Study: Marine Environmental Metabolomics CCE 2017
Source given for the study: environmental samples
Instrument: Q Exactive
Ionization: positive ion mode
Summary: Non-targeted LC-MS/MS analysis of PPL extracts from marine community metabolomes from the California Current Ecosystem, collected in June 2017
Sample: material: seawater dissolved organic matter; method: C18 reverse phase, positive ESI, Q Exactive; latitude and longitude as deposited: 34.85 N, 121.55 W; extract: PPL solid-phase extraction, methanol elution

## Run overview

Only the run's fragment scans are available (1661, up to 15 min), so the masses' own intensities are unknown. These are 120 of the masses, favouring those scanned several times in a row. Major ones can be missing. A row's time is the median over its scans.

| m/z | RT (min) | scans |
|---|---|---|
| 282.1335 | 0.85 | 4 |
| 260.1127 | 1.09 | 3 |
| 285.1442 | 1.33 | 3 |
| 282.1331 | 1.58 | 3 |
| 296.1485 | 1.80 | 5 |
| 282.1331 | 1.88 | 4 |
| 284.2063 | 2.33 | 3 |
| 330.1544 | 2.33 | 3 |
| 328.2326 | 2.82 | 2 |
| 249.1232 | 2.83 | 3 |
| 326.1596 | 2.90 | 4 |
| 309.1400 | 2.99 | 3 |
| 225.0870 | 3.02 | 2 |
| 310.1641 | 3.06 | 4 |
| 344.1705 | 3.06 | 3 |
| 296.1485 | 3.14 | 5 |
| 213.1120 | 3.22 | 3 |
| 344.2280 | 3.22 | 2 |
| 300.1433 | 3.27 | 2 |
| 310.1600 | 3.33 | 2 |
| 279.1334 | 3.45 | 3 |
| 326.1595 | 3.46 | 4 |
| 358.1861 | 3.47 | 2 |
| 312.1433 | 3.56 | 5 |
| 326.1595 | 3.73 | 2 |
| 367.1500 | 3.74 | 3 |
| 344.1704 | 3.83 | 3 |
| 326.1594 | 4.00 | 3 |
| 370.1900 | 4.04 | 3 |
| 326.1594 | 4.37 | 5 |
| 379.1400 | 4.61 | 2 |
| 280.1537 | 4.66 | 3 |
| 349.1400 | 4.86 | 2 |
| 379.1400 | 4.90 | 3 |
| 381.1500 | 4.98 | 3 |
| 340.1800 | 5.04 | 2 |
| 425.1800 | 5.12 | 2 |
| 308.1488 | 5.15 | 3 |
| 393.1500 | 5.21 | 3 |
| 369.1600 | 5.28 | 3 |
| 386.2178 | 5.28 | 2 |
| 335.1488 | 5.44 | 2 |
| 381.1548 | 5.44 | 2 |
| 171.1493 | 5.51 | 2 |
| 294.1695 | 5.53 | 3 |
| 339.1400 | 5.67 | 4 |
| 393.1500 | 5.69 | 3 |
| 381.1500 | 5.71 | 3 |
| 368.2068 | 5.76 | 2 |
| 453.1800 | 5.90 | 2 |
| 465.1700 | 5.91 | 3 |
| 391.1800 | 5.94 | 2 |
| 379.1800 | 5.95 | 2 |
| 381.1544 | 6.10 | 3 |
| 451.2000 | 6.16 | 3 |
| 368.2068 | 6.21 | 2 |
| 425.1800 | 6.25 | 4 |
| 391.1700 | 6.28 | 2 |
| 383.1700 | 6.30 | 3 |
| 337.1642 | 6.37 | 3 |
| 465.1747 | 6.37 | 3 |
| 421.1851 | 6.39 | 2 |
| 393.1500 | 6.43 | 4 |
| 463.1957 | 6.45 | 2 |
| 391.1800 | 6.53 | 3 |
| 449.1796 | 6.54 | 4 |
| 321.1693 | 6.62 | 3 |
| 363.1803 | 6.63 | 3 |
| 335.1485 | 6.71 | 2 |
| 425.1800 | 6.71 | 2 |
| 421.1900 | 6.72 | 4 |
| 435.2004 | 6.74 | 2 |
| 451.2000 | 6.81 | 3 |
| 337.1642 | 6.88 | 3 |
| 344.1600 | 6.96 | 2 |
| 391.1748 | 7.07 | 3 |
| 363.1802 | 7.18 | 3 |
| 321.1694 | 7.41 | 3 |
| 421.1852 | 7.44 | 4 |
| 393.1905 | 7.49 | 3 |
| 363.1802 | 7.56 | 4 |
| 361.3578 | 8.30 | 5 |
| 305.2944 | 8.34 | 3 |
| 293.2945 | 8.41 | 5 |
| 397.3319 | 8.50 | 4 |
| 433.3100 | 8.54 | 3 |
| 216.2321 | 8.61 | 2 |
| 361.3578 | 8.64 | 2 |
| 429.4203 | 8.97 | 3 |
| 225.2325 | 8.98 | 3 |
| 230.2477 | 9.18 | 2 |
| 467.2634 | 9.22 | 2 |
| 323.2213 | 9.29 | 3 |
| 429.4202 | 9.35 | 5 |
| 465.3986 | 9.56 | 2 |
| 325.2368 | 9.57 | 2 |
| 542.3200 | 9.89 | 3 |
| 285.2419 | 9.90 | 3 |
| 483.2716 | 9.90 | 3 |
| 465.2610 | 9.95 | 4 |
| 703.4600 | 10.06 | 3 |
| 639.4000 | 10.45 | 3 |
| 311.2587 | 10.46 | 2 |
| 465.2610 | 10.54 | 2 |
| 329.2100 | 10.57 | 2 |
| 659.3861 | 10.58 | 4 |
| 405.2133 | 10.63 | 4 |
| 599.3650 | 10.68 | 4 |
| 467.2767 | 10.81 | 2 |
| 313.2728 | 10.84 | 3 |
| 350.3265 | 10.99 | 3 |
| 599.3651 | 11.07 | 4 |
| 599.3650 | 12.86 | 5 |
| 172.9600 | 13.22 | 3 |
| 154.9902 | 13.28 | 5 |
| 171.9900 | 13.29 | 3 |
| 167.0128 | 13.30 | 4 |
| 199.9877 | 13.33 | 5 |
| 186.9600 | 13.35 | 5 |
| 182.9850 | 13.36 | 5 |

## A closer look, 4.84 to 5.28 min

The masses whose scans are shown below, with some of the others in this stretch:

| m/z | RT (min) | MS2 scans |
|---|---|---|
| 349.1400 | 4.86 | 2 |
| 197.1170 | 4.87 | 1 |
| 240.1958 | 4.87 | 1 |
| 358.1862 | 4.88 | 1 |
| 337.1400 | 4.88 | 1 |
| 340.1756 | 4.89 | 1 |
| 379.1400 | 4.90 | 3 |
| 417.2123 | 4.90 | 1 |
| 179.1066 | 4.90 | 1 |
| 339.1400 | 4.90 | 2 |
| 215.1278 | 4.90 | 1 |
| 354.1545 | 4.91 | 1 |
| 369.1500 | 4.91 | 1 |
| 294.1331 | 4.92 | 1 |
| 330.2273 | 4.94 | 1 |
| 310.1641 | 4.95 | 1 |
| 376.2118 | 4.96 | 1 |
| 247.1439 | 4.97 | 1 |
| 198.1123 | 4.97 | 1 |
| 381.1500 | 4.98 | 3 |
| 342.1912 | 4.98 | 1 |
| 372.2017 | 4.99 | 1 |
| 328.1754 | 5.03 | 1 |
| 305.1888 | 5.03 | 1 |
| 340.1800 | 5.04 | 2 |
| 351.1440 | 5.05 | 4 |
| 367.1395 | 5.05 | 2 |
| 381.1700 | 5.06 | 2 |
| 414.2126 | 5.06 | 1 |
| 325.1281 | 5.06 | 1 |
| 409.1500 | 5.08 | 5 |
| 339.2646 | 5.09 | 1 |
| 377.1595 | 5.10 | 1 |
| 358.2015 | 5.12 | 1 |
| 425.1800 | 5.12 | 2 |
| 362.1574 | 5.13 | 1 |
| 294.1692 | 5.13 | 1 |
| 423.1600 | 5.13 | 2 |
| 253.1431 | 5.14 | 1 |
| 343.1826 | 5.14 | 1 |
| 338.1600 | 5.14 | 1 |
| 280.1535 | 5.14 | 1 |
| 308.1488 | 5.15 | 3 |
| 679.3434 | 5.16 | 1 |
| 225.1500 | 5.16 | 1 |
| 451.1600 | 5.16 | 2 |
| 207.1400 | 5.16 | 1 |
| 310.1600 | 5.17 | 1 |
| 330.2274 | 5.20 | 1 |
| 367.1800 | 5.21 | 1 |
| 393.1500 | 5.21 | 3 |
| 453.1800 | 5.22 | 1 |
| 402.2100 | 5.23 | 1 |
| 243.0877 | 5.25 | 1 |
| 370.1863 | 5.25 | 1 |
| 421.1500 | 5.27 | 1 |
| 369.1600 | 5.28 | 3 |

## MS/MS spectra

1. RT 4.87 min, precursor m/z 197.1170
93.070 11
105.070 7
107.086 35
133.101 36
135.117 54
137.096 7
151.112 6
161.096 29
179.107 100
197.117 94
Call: C11H16O3, seen as [M+H]+. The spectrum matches Loliolide, CC1(C)CC(O)CC2(C)OC(=O)C=C12 (MSI level 2).
Annotated peaks: 93.070 = C7H9+ | 105.070 = C8H9+ | 107.086 = C8H11+ | 133.101 = C10H13+ | 135.117 = C10H15+ | 137.096 = C9H13O+ | 151.112 = C10H15O+ | 161.096 = C11H13O+ | 179.107 = C11H15O2+ | 197.117 = C11H17O3+ precursor

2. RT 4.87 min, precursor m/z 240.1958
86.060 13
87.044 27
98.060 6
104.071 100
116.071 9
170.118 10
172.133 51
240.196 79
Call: Ion C14H26NO2+, likely [M+H]+ of C14H25NO2; structure open. (p = 0.93).
Possible structures for C14H25NO2 [M+H]+ (probability): CC(C)=CCN(CC=C(C)C)CCCC(=O)O (in silico) (11%) | other (89%)
Annotated peaks: 86.060 = C4H8NO+ | 87.044 = C4H7O2+ | 98.060 = C5H8NO+ | 104.071 = C4H10NO2+ | 116.071 = C5H10NO2+ | 170.118 = C9H16NO2+ | 172.133 = C9H18NO2+ | 240.196 = C14H26NO2+ precursor

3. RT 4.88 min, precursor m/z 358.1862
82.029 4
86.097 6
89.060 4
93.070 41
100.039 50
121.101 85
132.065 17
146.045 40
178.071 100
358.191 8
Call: Ion formula C17H28NO7+; adduct and structure open. (p = 0.93).
Annotated peaks: 82.029 = C4H4NO+ | 86.097 = C5H12N+ | 89.060 = C4H9O2+ | 93.070 = C7H9+ | 100.039 = C4H6NO2+ | 121.101 = C9H13+ | 132.065 = C5H10NO3+ | 146.045 = C5H8NO4+ | 178.071 = C6H12NO5+

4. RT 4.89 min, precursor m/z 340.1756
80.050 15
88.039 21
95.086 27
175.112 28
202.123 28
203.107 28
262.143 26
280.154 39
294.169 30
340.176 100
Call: Ion C17H26NO6+, likely [M+H]+ of C17H25NO6; structure open. (p = 0.88).
Annotated peaks: 80.050 = C5H6N+ | 88.039 = C3H6NO2+ | 95.086 = C7H11+ | 175.112 = C12H15O+ | 202.123 = C13H16NO+ | 203.107 = C13H15O2+ | 262.143 = C15H20NO3+ | 280.154 = C15H22NO4+ | 294.169 = C16H24NO4+ | 340.176 = C17H26NO6+ precursor

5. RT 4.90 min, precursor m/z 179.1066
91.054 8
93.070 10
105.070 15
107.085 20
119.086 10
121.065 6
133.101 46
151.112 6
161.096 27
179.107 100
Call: Comes out with scan 1, and the two masses fit one molecule, C11H16O3, as [M+H]+ there and [M+H-H2O]+ here. So this ion is probably C11H15O2+.
Annotated peaks: 91.054 = C7H7+ | 93.070 = C7H9+ | 105.070 = C8H9+ | 107.085 = C8H11+ | 119.086 = C9H11+ | 121.065 = C8H9O+ | 133.101 = C10H13+ | 151.112 = C10H15O+ | 161.096 = C11H13O+ | 179.107 = C11H15O2+ precursor

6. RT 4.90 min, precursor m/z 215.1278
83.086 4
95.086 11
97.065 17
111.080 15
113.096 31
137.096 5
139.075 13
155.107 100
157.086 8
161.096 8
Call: Ion formula C11H19O4+; adduct and structure open. (p = 1.00). Likely class: Keto acids and derivatives.
Annotated peaks: 95.086 = C7H11+ | 97.065 = C6H9O+ | 111.080 = C7H11O+ | 113.096 = C7H13O+ | 137.096 = C9H13O+ | 139.075 = C8H11O2+ | 155.107 = C9H15O2+ | 161.096 = C11H13O+

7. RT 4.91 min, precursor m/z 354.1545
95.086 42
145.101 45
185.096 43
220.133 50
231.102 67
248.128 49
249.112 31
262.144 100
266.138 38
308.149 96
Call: Ion formula C17H24NO7+; adduct and structure open. (p = 1.00).
Annotated peaks: 95.086 = C7H11+ | 185.096 = C13H13O+ | 220.133 = C13H18NO2+ | 231.102 = C14H15O3+ | 248.128 = C14H18NO3+ | 249.112 = C14H17O4+ | 262.144 = C15H20NO3+ | 266.138 = C14H20NO4+ | 308.149 = C16H22NO5+

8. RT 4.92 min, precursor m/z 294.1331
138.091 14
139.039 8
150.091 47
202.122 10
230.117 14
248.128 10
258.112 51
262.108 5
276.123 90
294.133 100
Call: Ion formula C15H20NO5+; adduct and structure open. (p = 1.00).
Annotated peaks: 138.091 = C8H12NO+ | 139.039 = C7H7O3+ | 150.091 = C9H12NO+ | 202.122 = C13H16NO+ | 230.117 = C14H16NO2+ | 248.128 = C14H18NO3+ | 258.112 = C15H16NO3+ | 262.108 = C14H16NO4+ | 276.123 = C15H18NO4+ | 294.133 = C15H20NO5+ precursor

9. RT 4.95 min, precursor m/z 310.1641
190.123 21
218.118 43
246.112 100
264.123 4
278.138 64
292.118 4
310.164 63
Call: Ion formula C16H24NO5+; adduct and structure open. (p = 1.00).
Annotated peaks: 190.123 = C12H16NO+ | 218.118 = C13H16NO2+ | 246.112 = C14H16NO3+ | 264.123 = C14H18NO4+ | 278.138 = C15H20NO4+ | 310.164 = C16H24NO5+ precursor

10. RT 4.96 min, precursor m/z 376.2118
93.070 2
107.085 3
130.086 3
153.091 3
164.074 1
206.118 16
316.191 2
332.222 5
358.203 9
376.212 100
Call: Ion formula C21H30NO5+; adduct and structure open. (p = 1.00).
Annotated peaks: 93.070 = C7H9+ | 107.085 = C8H11+ | 130.086 = C6H12NO2+ | 153.091 = C9H13O2+ | 206.118 = C12H16NO2+ | 316.191 = C19H26NO3+ | 332.222 = C20H30NO3+ | 358.203 = C21H28NO4+ | 376.212 = C21H30NO5+ precursor

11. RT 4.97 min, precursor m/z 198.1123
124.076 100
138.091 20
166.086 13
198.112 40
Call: Ion C10H16NO3+, likely [M+H]+ of C10H15NO3; structure open. (p = 0.73).
Annotated peaks: 124.076 = C7H10NO+ | 138.091 = C8H12NO+ | 166.086 = C9H12NO2+ | 198.112 = C10H16NO3+ precursor

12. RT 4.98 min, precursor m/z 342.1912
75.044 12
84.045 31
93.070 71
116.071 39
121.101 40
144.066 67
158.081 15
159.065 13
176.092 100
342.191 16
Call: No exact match. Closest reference: a known compound, CC(=CCNC(CCC(=O)O)C(=O)O)CCC=C(C)C(=O)O ([M+H]+ 314.1598), shifted by +28.0313 (+C2H4). (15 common, 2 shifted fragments) Ion C17H28NO6+, neutral C17H27NO6. The formula is firmer than the structure.
Annotated peaks: 75.044 = C3H7O2+ | 84.045 = C4H6NO+ | 93.070 = C7H9+ | 121.101 = C9H13+ | 158.081 = C7H12NO3+ | 176.092 = C7H14NO4+ | 342.191 = C17H28NO6+ precursor

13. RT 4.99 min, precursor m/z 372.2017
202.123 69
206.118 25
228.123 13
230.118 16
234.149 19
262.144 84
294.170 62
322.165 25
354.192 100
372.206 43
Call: Tentative composition C18H30NO7+. (p = 0.82).
Annotated peaks: 202.123 = C13H16NO+ | 206.118 = C12H16NO2+ | 228.123 = C11H18NO4+ | 234.149 = C14H20NO2+ | 262.144 = C15H20NO3+ | 294.170 = C16H24NO4+ | 322.165 = C17H24NO5+ | 354.192 = C18H28NO6+

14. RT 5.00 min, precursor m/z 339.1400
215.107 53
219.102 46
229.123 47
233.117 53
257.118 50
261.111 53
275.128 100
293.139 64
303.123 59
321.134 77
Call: Probably not a sample metabolite as such: calcium adduct ion, CaC17H28O2Cl+. (p = 0.63)

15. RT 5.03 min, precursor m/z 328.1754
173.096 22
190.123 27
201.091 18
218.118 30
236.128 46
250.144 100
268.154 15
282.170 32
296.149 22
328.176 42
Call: Ion C16H26NO6+, likely [M+H]+ of C16H25NO6; structure open. (p = 0.86).
Annotated peaks: 173.096 = C12H13O+ | 190.123 = C12H16NO+ | 201.091 = C13H13O2+ | 218.118 = C13H16NO2+ | 236.128 = C13H18NO3+ | 250.144 = C14H20NO3+ | 268.154 = C14H22NO4+ | 282.170 = C15H24NO4+ | 296.149 = C15H22NO5+ | 328.176 = C16H26NO6+ precursor

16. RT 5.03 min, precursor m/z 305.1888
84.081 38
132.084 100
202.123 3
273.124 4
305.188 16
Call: Small ions: 84.081 C5H10N+. Commonly read as 84.081 (lysine or pipecolate immonium), though other structures fit. Candidate ion formulas, none certain: C14H29N2O3S+ 0.19. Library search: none.

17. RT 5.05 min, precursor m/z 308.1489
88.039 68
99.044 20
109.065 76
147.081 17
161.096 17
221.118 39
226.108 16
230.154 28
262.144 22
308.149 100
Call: Tentative composition C16H22NO5+. (p = 0.77).
Annotated peaks: 88.039 = C3H6NO2+ | 99.044 = C5H7O2+ | 109.065 = C7H9O+ | 147.081 = C10H11O+ | 161.096 = C11H13O+ | 221.118 = C13H17O3+ | 226.108 = C11H16NO4+ | 230.154 = C15H20NO+ | 262.144 = C15H20NO3+ | 308.149 = C16H22NO5+ precursor

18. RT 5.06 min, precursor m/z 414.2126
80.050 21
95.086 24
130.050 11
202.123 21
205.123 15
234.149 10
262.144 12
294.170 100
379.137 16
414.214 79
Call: Neutral losses: C6H12O6 to 234.149. Candidate ion formulas, none certain: C20H32NO8+ 0.67. Assuming C20H32NO8+: fragments: 294.170 C16H24NO4+, 262.144 C15H20NO3+, 234.149 C14H20NO2+, 205.123 C13H17O2+, 202.123 C13H16NO+, 95.086 C7H11+. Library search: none.

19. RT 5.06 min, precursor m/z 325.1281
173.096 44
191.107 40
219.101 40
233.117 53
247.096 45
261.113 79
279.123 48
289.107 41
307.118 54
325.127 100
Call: Ion C16H21O7+, likely [M+H]+ of C16H20O7; structure open. (p = 0.84).
Annotated peaks: 173.096 = C12H13O+ | 191.107 = C12H15O2+ | 233.117 = C14H17O3+ | 247.096 = C14H15O4+ | 261.113 = C15H17O4+ | 279.123 = C15H19O5+ | 289.107 = C16H17O5+ | 307.118 = C16H19O6+ | 325.127 = C16H21O7+ precursor

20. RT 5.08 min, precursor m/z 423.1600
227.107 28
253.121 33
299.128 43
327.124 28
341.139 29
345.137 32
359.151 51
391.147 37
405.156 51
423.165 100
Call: Probably not a sample metabolite as such: calcium adduct ion, CaC16H33NO7S+. (p = 0.82)

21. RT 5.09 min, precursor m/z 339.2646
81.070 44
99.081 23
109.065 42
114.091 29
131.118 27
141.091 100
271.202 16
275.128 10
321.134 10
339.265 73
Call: Tentative composition C19H35N2O3+. (p = 0.72).
Annotated peaks: 81.070 = C6H9+ | 99.081 = C6H11O+ | 109.065 = C7H9O+ | 114.091 = C6H12NO+ | 131.118 = C6H15N2O+ | 141.091 = C8H13O2+ | 271.202 = C14H27N2O3+ | 339.265 = C19H35N2O3+ precursor

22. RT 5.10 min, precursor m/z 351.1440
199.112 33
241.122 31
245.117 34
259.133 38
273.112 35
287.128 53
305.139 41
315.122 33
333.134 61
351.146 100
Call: Ion C18H23O7+, likely [M+H]+ of C18H22O7; structure open. (p = 0.87).
Annotated peaks: 199.112 = C14H15O+ | 241.122 = C16H17O2+ | 245.117 = C15H17O3+ | 259.133 = C16H19O3+ | 273.112 = C16H17O4+ | 287.128 = C17H19O4+ | 305.139 = C17H21O5+ | 315.122 = C18H19O5+ | 333.134 = C18H21O6+ | 351.146 = C18H23O7+ precursor

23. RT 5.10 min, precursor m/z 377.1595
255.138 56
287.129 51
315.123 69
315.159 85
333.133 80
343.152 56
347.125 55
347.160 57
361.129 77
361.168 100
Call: Ion formula C20H25O7+; adduct and structure open. (p = 0.96).
Annotated peaks: 255.138 = C17H19O2+ | 315.123 = C18H19O5+ | 315.159 = C19H23O4+ | 333.133 = C18H21O6+ | 361.129 = C19H21O7+

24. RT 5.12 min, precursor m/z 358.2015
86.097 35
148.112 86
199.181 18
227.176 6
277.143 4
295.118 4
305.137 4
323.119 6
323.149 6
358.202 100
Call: Ion formula C21H28NO4+; adduct and structure open. This scan alone may not settle the call. (p = 0.97).
Annotated peaks: 86.097 = C5H12N+ | 148.112 = C10H14N+ | 277.143 = C16H21O4+ | 358.202 = C21H28NO4+ precursor

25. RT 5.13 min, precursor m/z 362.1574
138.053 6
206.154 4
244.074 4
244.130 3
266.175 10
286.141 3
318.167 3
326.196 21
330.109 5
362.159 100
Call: Tentative composition C17H25NNaO6+. Another ion of the same compound would help confirm this. (p = 0.90).
Annotated peaks: 138.053 = C5H9NNaO2+ | 206.154 = C13H20NO+ | 244.130 = C13H19NNaO2+ | 266.175 = C15H24NO3+ | 286.141 = C15H21NNaO3+ | 318.167 = C16H25NNaO4+ | 362.159 = C17H25NNaO6+ precursor

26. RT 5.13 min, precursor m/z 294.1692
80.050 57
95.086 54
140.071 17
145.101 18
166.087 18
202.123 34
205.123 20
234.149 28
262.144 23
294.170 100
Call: Ion formula C16H24NO4+; adduct and structure open. (p = 0.99).
Annotated peaks: 80.050 = C5H6N+ | 95.086 = C7H11+ | 140.071 = C7H10NO2+ | 166.087 = C9H12NO2+ | 202.123 = C13H16NO+ | 205.123 = C13H17O2+ | 234.149 = C14H20NO2+ | 262.144 = C15H20NO3+ | 294.170 = C16H24NO4+ precursor

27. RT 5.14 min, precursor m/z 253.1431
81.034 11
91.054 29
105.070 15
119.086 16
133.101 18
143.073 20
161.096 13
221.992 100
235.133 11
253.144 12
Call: Ion C14H21O4+, likely [M+H]+ of C14H20O4; structure open. (p = 0.91).
Annotated peaks: 81.034 = C5H5O+ | 91.054 = C7H7+ | 105.070 = C8H9+ | 119.086 = C9H11+ | 133.101 = C10H13+ | 161.096 = C11H13O+ | 235.133 = C14H19O3+ | 253.144 = C14H21O4+ precursor

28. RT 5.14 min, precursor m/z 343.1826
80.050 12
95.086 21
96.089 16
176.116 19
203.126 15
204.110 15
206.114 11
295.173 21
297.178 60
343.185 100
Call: Neutral losses: CH2O2 to 297.178. Small ions: 95.086 C7H11+, 80.050 C5H6N+. No formula scored well. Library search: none.

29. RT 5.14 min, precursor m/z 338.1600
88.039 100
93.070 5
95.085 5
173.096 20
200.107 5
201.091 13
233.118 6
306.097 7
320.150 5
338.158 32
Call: Ion formula C17H24NO6+; adduct and structure open. (p = 0.99).
Annotated peaks: 88.039 = C3H6NO2+ | 93.070 = C7H9+ | 95.085 = C7H11+ | 173.096 = C12H13O+ | 200.107 = C13H14NO+ | 201.091 = C13H13O2+ | 233.118 = C14H17O3+ | 320.150 = C17H22NO5+ | 338.158 = C17H24NO6+ precursor

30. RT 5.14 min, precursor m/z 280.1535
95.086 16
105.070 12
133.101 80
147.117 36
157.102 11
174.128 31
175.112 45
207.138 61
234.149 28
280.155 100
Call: Ion formula C15H22NO4+; adduct and structure open. (p = 0.95).
Annotated peaks: 95.086 = C7H11+ | 105.070 = C8H9+ | 133.101 = C10H13+ | 147.117 = C11H15+ | 174.128 = C12H16N+ | 175.112 = C12H15O+ | 207.138 = C13H19O2+ | 234.149 = C14H20NO2+ | 280.155 = C15H22NO4+ precursor

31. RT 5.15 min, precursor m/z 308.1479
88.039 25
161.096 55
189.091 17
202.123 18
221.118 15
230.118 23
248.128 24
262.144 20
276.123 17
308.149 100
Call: Ion formula C16H22NO5+; adduct and structure open. (p = 0.98). Likely class: Carboxylic acids and derivatives.
Annotated peaks: 88.039 = C3H6NO2+ | 161.096 = C11H13O+ | 189.091 = C12H13O2+ | 202.123 = C13H16NO+ | 221.118 = C13H17O3+ | 230.118 = C14H16NO2+ | 248.128 = C14H18NO3+ | 262.144 = C15H20NO3+ | 276.123 = C15H18NO4+ | 308.149 = C16H22NO5+ precursor

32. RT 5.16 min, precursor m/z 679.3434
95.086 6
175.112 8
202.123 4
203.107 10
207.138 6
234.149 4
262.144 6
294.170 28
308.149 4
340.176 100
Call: Ion C34H51N2O12+, likely [2M+H]+ of C17H25NO6; structure open. Another ion of the same compound would help confirm this. (p = 0.74).
Annotated peaks: 95.086 = C7H11+ | 175.112 = C12H15O+ | 202.123 = C13H16NO+ | 203.107 = C13H15O2+ | 207.138 = C13H19O2+ | 234.149 = C14H20NO2+ | 262.144 = C15H20NO3+ | 294.170 = C16H24NO4+ | 308.149 = C16H22NO5+ | 340.176 = C17H26NO6+

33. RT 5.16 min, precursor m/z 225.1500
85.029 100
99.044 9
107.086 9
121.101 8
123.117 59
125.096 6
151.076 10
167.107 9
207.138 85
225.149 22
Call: Small ions: 167.107 C10H15O2+, 151.076 C9H11O2+, 125.096 C8H13O+, 123.117 C9H15+, 121.101 C9H13+, 107.086 C8H11+, 99.044 C5H7O2+, 85.029 C4H5O2+. No formula scored well. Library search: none.

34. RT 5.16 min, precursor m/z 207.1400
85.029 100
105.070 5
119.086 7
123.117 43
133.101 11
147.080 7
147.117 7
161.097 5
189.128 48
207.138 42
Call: Ion C13H19O2+, likely [M+H]+ of C13H18O2; structure open. (p = 0.73).
Annotated peaks: 85.029 = C4H5O2+ | 105.070 = C8H9+ | 119.086 = C9H11+ | 123.117 = C9H15+ | 133.101 = C10H13+ | 147.080 = C10H11O+ | 147.117 = C11H15+ | 161.097 = C11H13O+ | 189.128 = C13H17O+ | 207.138 = C13H19O2+ precursor

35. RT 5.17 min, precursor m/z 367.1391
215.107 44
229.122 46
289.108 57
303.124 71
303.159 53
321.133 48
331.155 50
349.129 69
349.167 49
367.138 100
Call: Ion formula C18H23O8+; adduct and structure open. (p = 0.97).
Annotated peaks: 215.107 = C14H15O2+ | 229.122 = C15H17O2+ | 289.108 = C16H17O5+ | 303.124 = C17H19O5+ | 321.133 = C17H21O6+ | 349.129 = C18H21O7+ | 367.138 = C18H23O8+ precursor

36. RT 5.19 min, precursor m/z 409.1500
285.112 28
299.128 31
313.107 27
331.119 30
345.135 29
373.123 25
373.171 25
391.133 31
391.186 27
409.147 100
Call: Ion formula C20H25O9+; adduct and structure open. (p = 0.99).
Annotated peaks: 285.112 = C17H17O4+ | 299.128 = C18H19O4+ | 313.107 = C18H17O5+ | 331.119 = C18H19O6+ | 345.135 = C19H21O6+ | 409.147 = C20H25O9+ precursor

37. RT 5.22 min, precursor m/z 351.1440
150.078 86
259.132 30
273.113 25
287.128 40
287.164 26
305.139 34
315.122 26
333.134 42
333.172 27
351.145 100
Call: Ion C18H23O7+, likely [M+H]+ of C18H22O7; structure open. (p = 0.87).
Annotated peaks: 287.128 = C17H19O4+ | 305.139 = C17H21O5+ | 315.122 = C18H19O5+ | 333.134 = C18H21O6+ | 351.145 = C18H23O7+ precursor

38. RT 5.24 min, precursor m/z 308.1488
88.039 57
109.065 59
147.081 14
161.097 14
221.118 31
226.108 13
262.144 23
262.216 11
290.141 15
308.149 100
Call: Tentative composition C16H22NO5+. (p = 0.77).
Annotated peaks: 88.039 = C3H6NO2+ | 109.065 = C7H9O+ | 147.081 = C10H11O+ | 161.097 = C11H13O+ | 221.118 = C13H17O3+ | 262.144 = C15H20NO3+ | 308.149 = C16H22NO5+ precursor

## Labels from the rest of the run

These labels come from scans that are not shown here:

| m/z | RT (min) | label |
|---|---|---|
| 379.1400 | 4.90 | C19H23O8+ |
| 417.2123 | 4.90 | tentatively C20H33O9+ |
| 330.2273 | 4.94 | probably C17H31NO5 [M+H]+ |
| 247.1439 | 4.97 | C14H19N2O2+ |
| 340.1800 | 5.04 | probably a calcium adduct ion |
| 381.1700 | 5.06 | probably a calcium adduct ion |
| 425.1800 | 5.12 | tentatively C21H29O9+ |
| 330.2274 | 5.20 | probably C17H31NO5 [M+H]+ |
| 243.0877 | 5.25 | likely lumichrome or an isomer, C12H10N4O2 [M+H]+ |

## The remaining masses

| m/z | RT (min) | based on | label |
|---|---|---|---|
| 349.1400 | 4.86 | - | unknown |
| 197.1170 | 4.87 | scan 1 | putatively Loliolide, C11H16O3 [M+H]+ |
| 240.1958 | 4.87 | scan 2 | probably C14H25NO2 [M+H]+ |
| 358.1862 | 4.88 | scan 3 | C17H28NO7+ |
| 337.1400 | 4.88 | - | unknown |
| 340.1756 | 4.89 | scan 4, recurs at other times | probably C17H25NO6 [M+H]+ (perhaps background, or a peak's tail) |
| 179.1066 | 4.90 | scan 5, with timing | probably [M+H-H2O]+ of the molecule that gives 197.1170 (putatively Loliolide) |
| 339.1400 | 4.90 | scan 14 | probably a calcium adduct ion |
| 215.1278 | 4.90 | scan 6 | C11H19O4+ |
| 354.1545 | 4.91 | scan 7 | C17H24NO7+ |
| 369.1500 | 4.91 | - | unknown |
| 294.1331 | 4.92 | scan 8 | C15H20NO5+ |
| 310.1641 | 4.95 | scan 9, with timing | probably [M+H-H2O]+ of the molecule that gives 328.1754 (C16H25NO6) |
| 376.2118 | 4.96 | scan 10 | C21H30NO5+ |
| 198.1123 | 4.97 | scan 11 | probably C10H15NO3 [M+H]+ |
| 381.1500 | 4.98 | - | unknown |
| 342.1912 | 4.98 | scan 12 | probably C17H27NO6 [M+H]+ |
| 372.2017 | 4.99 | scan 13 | tentatively C18H30NO7+ |
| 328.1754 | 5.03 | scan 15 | probably C16H25NO6 [M+H]+ |
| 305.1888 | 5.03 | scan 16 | unknown |
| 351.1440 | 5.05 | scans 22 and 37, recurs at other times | probably C18H22O7 [M+H]+ (perhaps background, or a peak's tail) |
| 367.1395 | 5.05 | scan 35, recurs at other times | C18H23O8+ (perhaps background, or a peak's tail) |
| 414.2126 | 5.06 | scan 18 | unknown |
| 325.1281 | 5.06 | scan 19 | probably C16H20O7 [M+H]+ |
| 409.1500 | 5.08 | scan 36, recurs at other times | C20H25O9+ (perhaps background, or a peak's tail) |
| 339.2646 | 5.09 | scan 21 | tentatively C19H35N2O3+ |
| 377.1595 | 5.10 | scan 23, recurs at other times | C20H25O7+ (perhaps background, or a peak's tail) |
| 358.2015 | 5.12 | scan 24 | probably C21H28NO4+ |
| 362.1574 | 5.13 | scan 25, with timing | probably [M+Na]+ of the molecule that gives 679.3434 (C17H25NO6) |
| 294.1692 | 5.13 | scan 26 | C16H24NO4+ |
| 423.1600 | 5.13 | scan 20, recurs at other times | probably a calcium adduct ion (perhaps background, or a peak's tail) |
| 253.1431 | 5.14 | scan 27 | probably C14H20O4 [M+H]+ |
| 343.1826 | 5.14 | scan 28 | unknown |
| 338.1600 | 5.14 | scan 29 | C17H24NO6+ |
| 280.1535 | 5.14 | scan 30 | C15H22NO4+ |
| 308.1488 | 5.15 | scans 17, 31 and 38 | tentatively C16H22NO5+ |
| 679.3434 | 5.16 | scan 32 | probably C17H25NO6 [2M+H]+ |
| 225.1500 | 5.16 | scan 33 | unknown |
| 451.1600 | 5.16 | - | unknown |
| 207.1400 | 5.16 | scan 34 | probably C13H18O2 [M+H]+ |
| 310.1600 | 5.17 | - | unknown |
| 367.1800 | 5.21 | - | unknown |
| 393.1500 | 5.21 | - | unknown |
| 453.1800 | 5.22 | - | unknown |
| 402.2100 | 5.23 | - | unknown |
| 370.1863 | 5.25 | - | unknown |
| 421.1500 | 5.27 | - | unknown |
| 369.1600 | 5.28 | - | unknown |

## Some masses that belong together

- At 4.87 min, 2 masses probably come from one molecule, putatively Loliolide (C11H16O3): 197.1170 [M+H]+ and 179.1066 [M+H-H2O]+.
- At 5.03 min, 2 masses probably come from one molecule, C16H25NO6: 328.1754 [M+H]+ and 310.1641 [M+H-H2O]+.
- At 5.16 min, 2 masses probably come from one molecule, C17H25NO6: 679.3434 [2M+H]+ and 362.1574 [M+Na]+.